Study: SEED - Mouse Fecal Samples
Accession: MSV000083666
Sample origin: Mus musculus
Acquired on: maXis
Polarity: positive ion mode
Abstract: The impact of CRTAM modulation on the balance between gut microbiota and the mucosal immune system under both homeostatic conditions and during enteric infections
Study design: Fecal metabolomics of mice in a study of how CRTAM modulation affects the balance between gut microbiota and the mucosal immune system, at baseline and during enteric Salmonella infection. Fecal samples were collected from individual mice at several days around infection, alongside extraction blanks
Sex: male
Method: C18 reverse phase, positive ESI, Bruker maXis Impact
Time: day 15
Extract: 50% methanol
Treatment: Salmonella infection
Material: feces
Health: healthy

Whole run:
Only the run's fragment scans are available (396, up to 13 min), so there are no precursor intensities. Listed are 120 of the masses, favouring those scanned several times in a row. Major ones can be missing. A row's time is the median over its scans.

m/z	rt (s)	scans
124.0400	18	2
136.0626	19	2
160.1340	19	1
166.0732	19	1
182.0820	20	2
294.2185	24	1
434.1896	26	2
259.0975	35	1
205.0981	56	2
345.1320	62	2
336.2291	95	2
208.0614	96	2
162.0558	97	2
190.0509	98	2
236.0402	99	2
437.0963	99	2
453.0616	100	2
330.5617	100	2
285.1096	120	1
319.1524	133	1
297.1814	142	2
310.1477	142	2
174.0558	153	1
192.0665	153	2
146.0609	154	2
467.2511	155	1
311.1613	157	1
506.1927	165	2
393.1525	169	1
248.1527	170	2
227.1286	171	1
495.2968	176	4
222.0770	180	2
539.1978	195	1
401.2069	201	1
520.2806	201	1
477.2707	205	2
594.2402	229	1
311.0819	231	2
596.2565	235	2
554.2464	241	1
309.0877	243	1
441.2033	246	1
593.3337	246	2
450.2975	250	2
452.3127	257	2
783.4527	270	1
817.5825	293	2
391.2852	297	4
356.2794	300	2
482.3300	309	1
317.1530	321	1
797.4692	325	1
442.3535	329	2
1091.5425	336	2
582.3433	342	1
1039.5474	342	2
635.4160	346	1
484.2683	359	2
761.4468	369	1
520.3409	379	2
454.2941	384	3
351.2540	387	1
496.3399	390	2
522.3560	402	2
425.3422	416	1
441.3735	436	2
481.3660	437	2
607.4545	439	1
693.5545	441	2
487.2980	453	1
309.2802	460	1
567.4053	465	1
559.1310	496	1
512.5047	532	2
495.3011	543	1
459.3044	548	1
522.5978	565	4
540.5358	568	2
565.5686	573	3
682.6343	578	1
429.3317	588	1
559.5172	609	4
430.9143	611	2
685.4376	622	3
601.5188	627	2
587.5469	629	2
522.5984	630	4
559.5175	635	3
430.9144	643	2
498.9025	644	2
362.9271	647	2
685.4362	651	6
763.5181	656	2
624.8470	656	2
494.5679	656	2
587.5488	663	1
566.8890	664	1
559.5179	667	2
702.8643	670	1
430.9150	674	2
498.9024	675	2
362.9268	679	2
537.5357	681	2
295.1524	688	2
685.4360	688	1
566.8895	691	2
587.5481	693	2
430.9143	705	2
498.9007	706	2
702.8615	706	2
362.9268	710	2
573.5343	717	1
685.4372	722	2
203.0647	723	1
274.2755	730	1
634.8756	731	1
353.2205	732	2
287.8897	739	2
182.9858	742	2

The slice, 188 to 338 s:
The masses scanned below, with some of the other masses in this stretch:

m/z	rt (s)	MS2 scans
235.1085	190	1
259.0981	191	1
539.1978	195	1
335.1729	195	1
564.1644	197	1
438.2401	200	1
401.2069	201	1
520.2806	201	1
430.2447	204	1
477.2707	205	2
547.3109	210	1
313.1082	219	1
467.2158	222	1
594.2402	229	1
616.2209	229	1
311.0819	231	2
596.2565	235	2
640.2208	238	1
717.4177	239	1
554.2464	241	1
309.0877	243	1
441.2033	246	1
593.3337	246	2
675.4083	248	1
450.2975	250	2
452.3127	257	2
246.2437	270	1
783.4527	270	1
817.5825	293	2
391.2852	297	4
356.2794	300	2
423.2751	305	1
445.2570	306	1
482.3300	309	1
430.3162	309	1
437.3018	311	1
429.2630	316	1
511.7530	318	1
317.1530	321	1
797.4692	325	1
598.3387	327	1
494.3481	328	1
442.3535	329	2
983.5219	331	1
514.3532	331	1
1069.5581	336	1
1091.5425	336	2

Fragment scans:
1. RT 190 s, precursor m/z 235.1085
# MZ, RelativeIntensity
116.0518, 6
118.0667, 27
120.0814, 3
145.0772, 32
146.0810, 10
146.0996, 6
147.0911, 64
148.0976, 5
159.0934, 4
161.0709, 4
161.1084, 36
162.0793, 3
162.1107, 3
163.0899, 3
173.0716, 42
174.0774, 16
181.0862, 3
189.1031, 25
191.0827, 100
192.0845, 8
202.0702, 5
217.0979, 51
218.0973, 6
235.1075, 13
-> [M+H]+ of C12H14N2O3; best candidate, uncertain: 4-(2-hydroxyethyl)-6,7-dimethyl-1H-quinoxaline-2,3-dione, Cc1cc2[nH]c(=O)c(=O)n(CCO)c2cc1C. Confidence 0.59.
Peak assignments: 118.0667 C8H8N+; 145.0772 C9H9N2+ (C3H6O3 lost); 159.0934 C10H11N2+ (C2H4O3 lost); 161.1084 C10H13N2+ (C2H2O3 lost); 173.0716 C10H9N2O+ (C2H6O2 lost); 189.1031 C11H13N2O+ (CH2O2 lost); 191.0827 C10H11N2O2+ (C2H4O lost); 217.0979 C12H13N2O2+ (H2O lost); 235.1075 C12H15N2O3+ (precursor)
Structure candidates for C12H14N2O3 [M+H]+, most likely first: 4-(2-hydroxyethyl)-6,7-dimethyl-1H-quinoxaline-2,3-dione, Cc1cc2[nH]c(=O)c(=O)n(CCO)c2cc1C: 59%; not listed: 41%

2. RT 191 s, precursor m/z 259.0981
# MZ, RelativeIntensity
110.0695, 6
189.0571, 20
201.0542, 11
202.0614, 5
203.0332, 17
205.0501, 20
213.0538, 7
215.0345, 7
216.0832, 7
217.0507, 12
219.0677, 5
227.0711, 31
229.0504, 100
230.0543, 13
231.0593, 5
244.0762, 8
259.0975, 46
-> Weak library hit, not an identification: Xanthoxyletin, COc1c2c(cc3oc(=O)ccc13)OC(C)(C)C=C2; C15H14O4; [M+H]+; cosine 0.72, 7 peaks. Ranked ion formulas (unconfirmed): C15H15O4+ 0.60. Top candidate: [M+H]+ of C15H14O4. Assuming C15H15O4+: assigned product ions: 229.0504 C13H9O4+, 227.0711 C14H11O3+, 219.0677 C12H11O4+, 217.0507 C12H9O4+, 215.0345 C12H7O4+, 205.0501 C11H9O4+. Neutral losses: C3H6 to 217.0507.

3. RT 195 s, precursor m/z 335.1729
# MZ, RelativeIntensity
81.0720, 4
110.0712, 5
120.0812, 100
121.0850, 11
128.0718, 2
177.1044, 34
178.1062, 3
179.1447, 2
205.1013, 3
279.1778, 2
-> Ranked ion formulas (unconfirmed): C16H23N4O4+ 0.23. Fragments with one fitting formula: 120.0812 C8H10N+, 110.0712 C5H8N3+. Commonly read as 120.0812 (phenylalanine immonium), though other structures fit.

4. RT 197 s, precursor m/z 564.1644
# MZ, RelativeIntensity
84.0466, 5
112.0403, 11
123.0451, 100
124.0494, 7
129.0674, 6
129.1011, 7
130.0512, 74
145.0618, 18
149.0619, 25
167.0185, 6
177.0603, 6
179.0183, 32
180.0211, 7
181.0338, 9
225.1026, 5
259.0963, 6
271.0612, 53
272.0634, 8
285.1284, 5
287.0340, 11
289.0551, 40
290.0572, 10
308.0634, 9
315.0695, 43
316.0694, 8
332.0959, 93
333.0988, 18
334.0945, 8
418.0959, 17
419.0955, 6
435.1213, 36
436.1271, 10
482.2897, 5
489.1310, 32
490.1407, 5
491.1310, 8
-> Neutral losses: C5H7NO3 to 435.1213. Fragments with one fitting formula: 130.0512 C5H8NO3+, 123.0451 C7H7O2+, 112.0403 C5H6NO2+.

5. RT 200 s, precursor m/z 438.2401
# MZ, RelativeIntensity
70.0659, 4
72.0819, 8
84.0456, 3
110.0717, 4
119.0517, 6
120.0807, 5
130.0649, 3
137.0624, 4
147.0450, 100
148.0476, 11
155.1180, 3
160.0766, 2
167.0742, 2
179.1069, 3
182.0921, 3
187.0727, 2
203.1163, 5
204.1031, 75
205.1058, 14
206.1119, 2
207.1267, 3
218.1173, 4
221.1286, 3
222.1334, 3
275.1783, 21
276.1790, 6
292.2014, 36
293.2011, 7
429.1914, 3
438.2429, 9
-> [M+H]+ of C25H31N3O4; best candidate, uncertain: Dicoumaroyl Spermidine, O=C(C=Cc1ccc(O)cc1)NCCCCNCCCNC(=O)C=Cc1ccc(O)cc1. Confidence 0.51.
Peak assignments: 70.0659 C4H8N+; 72.0819 C4H10N+; 120.0807 C8H10N+; 147.0450 C9H7O2+; 204.1031 C12H14NO2+; 275.1783 C16H23N2O2+; 438.2429 C25H32N3O4+ (precursor)
Structure candidates for C25H31N3O4 [M+H]+, most likely first: Dicoumaroyl Spermidine, O=C(C=Cc1ccc(O)cc1)NCCCCNCCCNC(=O)C=Cc1ccc(O)cc1: 51%; O=C1CC(c2ccc(O)cc2)NCCCN(C(=O)C=Cc2ccc(O)cc2)CCCCN1: 9%; O=C1CC(c2ccc(O)cc2)NCCCCN(C(=O)C=Cc2ccc(O)cc2)CCCN1 (in silico): 3%; not listed: 37%

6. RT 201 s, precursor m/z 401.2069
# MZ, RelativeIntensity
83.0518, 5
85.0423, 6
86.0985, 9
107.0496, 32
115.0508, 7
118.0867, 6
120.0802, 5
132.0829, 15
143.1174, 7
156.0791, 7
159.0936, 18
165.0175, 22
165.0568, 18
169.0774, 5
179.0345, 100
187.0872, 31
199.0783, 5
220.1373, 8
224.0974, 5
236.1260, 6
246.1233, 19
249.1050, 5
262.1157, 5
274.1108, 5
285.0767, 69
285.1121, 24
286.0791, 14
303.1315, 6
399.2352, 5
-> C22H29N2O5+; most likely C22H28N2O5 as [M+H]+. No structure assigned. This scan alone may not settle the call. Confidence 0.74.
Peak assignments: 107.0496 C7H7O+; 115.0508 C4H7N2O2+; 118.0867 C5H12NO2+; 159.0936 C10H11N2+; 169.0774 C11H9N2+; 179.0345 C9H7O4+; 187.0872 C11H11N2O+; 285.0767 C16H13O5+; 285.1121 C17H17O4+
Structure candidates for C22H28N2O5 [M+H]+, most likely first: O=C(CCc1ccc(O)cc1)NCCCCNC(=O)CCc1ccc(O)c(O)c1 (in silico): 16%; not listed: 84%

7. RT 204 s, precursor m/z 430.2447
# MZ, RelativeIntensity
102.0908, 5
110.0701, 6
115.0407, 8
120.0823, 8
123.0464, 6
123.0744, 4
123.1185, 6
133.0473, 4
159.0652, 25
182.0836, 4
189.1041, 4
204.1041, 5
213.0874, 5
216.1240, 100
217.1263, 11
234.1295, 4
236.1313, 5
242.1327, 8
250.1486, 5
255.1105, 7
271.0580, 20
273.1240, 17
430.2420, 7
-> Ion formula probably C21H36NO8+. Confidence 0.73.
Peak assignments: 120.0823 C8H10N+; 123.1185 C9H15+; 159.0652 C7H11O4+; 204.1041 C12H14NO2+; 216.1240 C10H18NO4+; 234.1295 C17H16N+; 255.1105 C9H19O8+; 273.1240 C12H19NO6+•; 430.2420 C21H36NO8+ (precursor)
Structure candidates for C21H35NO8 [M+H]+, most likely first: COC(=O)CCC(=O)OCCN1C(C)(C)CC(OC(=O)CCC(=O)OC)CC1(C)C: 43%; CC1(C)CC(OC(=O)CCCC(=O)O)CC(C)(C)N1CCOC(=O)CCCC(=O)O (in silico): 5%; not listed: 52%

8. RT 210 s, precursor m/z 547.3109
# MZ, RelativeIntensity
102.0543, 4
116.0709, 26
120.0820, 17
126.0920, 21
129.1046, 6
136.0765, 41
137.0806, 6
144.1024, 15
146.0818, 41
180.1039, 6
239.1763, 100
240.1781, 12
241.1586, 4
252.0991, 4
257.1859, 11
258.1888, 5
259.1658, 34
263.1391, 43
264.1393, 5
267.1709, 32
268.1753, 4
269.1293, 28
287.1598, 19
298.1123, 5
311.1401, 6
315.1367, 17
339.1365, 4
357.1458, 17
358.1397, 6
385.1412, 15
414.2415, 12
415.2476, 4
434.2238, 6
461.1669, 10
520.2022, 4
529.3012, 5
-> C28H43N4O7+; most likely C28H42N4O7 as [M+H]+. No structure assigned. Confidence 0.88.
Peak assignments: 116.0709 C5H10NO2+; 120.0820 C8H10N+; 126.0920 C7H12NO+; 136.0765 C8H10NO+; 144.1024 C7H14NO2+; 146.0818 C6H12NO3+; 180.1039 C10H14NO2+; 239.1763 C13H23N2O2+; 257.1859 C13H25N2O3+; 259.1658 C12H23N2O4+; 263.1391 C14H19N2O3+; 264.1393 C18H18NO+; 267.1709 C14H23N2O3+; 269.1293 C16H17N2O2+; 311.1401 C18H19N2O3+; 315.1367 C17H19N2O4+; 357.1458 C19H21N2O5+; 358.1397 C18H20N3O5+; 414.2415 C23H32N3O4+

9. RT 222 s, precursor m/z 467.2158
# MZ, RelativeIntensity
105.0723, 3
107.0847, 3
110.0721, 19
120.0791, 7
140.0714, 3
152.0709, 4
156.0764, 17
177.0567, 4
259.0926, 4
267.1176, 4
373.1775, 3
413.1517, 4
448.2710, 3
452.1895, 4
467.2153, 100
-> Composition C24H32N2NaO6+; not identified further. This ion alone may not settle the call. Confidence 0.93.
Peak assignments: 120.0791 C6H11NNa+; 140.0714 C7H10NO2+; 152.0709 C8H10NO2+; 177.0567 C10H9O3+; 267.1176 C21H15+; 467.2153 C24H32N2NaO6+ (precursor)

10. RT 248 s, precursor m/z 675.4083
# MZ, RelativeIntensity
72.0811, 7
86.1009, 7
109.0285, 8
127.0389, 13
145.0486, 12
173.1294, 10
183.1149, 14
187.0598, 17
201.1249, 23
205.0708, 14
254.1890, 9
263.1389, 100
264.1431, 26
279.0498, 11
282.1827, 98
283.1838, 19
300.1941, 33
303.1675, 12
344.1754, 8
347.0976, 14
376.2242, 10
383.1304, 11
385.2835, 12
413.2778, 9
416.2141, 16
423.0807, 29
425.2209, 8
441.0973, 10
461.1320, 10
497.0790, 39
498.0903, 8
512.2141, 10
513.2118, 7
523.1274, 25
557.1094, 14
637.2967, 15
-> Fragments with one fitting formula: 72.0811 C4H10N+.

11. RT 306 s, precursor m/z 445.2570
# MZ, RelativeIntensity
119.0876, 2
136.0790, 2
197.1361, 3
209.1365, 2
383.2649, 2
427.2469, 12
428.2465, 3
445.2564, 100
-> Ion formula probably C24H38NaO6+.

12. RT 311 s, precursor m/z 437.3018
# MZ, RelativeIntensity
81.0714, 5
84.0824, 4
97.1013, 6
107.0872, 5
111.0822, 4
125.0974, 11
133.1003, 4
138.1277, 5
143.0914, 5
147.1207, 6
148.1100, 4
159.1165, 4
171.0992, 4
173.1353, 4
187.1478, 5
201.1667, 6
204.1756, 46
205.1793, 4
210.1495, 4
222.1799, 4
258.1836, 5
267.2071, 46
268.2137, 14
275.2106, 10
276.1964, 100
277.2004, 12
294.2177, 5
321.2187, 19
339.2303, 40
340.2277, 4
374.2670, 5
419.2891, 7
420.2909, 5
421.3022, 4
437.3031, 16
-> Ion formula probably C24H41N2O5+. Confidence 0.64.
Peak assignments: 81.0714 C6H9+; 97.1013 C7H13+; 125.0974 C8H13O+; 138.1277 C9H16N+; 204.1756 C14H22N+; 210.1495 C12H20NO2+; 267.2071 C15H27N2O2+; 276.1964 C17H26NO2+; 321.2187 C18H29N2O3+; 339.2303 C18H31N2O4+ (C6H10O lost); 340.2277 C22H30NO2+; 437.3031 C24H41N2O5+ (precursor)

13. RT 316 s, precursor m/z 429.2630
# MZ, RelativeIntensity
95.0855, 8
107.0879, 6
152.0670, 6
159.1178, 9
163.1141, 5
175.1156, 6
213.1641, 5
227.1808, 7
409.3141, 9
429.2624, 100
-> Composition C24H38NaO5+; not identified further. This ion alone may not settle the call.

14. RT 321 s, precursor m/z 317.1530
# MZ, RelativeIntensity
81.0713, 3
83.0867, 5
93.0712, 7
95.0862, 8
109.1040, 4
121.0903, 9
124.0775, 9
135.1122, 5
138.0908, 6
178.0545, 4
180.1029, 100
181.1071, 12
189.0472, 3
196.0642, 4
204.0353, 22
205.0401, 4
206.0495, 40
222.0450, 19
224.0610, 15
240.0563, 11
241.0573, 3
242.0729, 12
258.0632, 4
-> Fragments with one fitting formula: 95.0862 C7H11+, 93.0712 C7H9+.

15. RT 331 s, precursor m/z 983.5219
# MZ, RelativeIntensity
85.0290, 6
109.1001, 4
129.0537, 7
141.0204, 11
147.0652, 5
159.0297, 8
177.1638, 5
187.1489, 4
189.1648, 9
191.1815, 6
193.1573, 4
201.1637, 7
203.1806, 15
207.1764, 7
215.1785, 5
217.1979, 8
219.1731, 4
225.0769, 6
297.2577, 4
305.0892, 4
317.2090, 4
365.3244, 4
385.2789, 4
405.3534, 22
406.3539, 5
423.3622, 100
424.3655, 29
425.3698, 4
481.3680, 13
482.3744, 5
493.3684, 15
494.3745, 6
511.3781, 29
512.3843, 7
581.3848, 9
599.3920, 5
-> Ion formula probably C50H79O19+. Confidence 0.76.
Peak assignments: 85.0290 C4H5O2+; 147.0652 C6H11O4+; 159.0297 C6H7O5+; 177.1638 C13H21+; 189.1648 C14H21+; 191.1815 C14H23+; 201.1637 C15H21+; 203.1806 C15H23+; 207.1764 C14H23O+; 225.0769 C11H13O5+; 305.0892 C12H17O9+; 365.3244 C27H41+; 405.3534 C30H45+; 423.3622 C30H47O+; 481.3680 C32H49O3+; 493.3684 C33H49O3+; 511.3781 C33H51O4+; 581.3848 C36H53O6+

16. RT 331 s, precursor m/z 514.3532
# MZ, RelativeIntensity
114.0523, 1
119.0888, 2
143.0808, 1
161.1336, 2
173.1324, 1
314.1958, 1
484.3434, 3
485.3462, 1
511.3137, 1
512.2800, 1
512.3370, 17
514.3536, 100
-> Neutral losses: CH2O to 484.3434. Fragments with one fitting formula: 161.1336 C12H17+.

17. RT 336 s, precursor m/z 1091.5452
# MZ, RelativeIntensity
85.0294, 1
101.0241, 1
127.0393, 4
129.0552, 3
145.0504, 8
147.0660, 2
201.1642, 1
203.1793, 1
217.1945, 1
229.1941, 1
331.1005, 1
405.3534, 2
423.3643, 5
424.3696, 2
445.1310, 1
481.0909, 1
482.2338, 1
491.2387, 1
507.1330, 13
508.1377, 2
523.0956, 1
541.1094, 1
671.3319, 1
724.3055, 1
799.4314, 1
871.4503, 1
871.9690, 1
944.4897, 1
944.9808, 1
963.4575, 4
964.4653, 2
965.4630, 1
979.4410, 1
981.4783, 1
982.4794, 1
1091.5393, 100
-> Likely Soyasaponin bg, CC1=C(O)C(=O)CC(OC2CC(C)(C)CC3C4=CCC5C6(C)CCC(OC7OC(C(=O)O)C(O)C(O)C7OC7OC(CO)C(O)C(O)C7OC7OC(C)C(O)C(O)C7O)C(C)(CO)C6CCC5(C)C4(C)CCC23C)O1 or a close isomer (C54H84O21, [M+Na]+). Confidence 0.79. Likely class: Prenol lipids.
Peak assignments: 85.0294 C4H5O2+; 101.0241 C4H5O3+; 127.0393 C6H7O3+; 129.0552 C6H9O3+; 145.0504 C6H9O4+; 147.0660 C6H11O4+; 201.1642 C15H21+; 963.4575 C47H72NaO19+; 964.4653 C47H73NaO19+•; 1091.5393 C54H84NaO21+ (precursor)

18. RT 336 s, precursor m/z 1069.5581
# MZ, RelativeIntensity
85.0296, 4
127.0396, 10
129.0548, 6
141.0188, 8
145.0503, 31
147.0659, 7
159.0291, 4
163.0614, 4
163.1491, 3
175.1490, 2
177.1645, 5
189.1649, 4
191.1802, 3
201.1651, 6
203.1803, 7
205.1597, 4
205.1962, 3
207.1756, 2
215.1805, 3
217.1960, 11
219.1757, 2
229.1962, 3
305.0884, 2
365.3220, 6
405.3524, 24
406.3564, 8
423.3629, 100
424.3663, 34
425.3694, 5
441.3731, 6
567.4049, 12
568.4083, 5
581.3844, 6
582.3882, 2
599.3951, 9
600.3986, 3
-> Elutes with scan 17, and together they fit one molecule, C54H84O21, as [M+Na]+ there and [M+H]+ here. Likely Soyasaponin bg, CC1=C(O)C(=O)CC(OC2CC(C)(C)CC3C4=CCC5C6(C)CCC(OC7OC(C(=O)O)C(O)C(O)C7OC7OC(CO)C(O)C(O)C7OC7OC(C)C(O)C(O)C7O)C(C)(CO)C6CCC5(C)C4(C)CCC23C)O1 or a close isomer (C54H84O21, [M+H]+). Confidence 0.72.
Peak assignments: 127.0396 C6H7O3+; 129.0548 C6H9O3+; 141.0188 C6H5O4+; 145.0503 C6H9O4+; 147.0659 C6H11O4+; 177.1645 C13H21+; 189.1649 C14H21+; 201.1651 C15H21+; 203.1803 C15H23+; 205.1597 C14H21O+; 217.1960 C16H25+; 365.3220 C27H41+; 405.3524 C30H45+; 423.3629 C30H47O+; 441.3731 C30H49O2+; 599.3951 C36H55O7+

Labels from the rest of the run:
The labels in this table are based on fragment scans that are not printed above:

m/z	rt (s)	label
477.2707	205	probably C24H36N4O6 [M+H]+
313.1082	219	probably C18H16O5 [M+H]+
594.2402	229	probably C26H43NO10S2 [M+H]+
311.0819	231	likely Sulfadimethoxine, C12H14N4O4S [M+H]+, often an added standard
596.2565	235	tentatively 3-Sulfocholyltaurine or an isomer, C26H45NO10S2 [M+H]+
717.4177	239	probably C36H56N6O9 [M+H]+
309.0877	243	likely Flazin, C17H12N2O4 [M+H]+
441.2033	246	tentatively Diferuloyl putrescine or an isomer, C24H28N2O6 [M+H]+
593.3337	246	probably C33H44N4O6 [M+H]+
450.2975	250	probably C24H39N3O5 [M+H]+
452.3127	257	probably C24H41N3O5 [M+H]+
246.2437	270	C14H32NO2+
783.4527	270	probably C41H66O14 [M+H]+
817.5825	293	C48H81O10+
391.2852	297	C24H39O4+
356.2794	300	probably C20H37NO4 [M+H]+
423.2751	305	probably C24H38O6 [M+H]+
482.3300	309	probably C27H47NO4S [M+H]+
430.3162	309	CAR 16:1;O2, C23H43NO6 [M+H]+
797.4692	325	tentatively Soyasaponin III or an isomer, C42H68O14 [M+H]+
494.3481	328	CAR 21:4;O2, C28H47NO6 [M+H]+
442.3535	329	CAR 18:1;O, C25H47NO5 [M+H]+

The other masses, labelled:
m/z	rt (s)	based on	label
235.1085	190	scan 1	tentatively 4-(2-hydroxyethyl)-6,7-dimethyl-1H-quinoxaline-2,3-dione, C12H14N2O3 [M+H]+
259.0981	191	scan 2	unlabelled
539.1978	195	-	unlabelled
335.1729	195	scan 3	unlabelled
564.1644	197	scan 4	unlabelled
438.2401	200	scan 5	tentatively Dicoumaroyl Spermidine, C25H31N3O4 [M+H]+
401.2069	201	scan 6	probably C22H28N2O5 [M+H]+
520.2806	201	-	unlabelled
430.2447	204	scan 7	tentatively C21H36NO8+
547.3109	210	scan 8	probably C28H42N4O7 [M+H]+
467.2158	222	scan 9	probably C24H32N2NaO6+
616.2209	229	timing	probably [M+Na]+ of the molecule that gives 594.2402 (C26H43NO10S2)
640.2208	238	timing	probably [M+2Na-H]+ of the molecule that gives 596.2565 (tentatively 3-Sulfocholyltaurine or an isomer)
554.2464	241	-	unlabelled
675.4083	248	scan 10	unlabelled
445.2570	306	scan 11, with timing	probably [M+Na]+ of the molecule that gives 423.2751 (C24H38O6)
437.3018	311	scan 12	tentatively C24H41N2O5+
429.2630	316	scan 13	probably C24H38NaO5+
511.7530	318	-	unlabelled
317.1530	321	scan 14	unlabelled
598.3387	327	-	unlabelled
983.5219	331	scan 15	tentatively C50H79O19+
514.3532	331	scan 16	unlabelled
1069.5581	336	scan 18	likely Soyasaponin bg or an isomer, C54H84O21 [M+H]+
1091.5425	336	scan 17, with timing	probably [M+Na]+ of the molecule that gives 1069.5581 (likely Soyasaponin bg or an isomer)

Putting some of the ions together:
- At 229 s, 2 masses probably come from one molecule, C26H43NO10S2: 594.2402 [M+H]+ and 616.2209 [M+Na]+.
- At 235 s, 2 masses probably come from one molecule, tentatively 3-Sulfocholyltaurine or an isomer (C26H45NO10S2): 596.2565 [M+H]+ and 640.2208 [M+2Na-H]+.
- At 305 s, 2 masses probably come from one molecule, C24H38O6: 423.2751 [M+H]+ and 445.2570 [M+Na]+.
- At 336 s, 2 masses probably come from one molecule, likely Soyasaponin bg or an isomer (C54H84O21): 1069.5581 [M+H]+ and 1091.5425 [M+Na]+.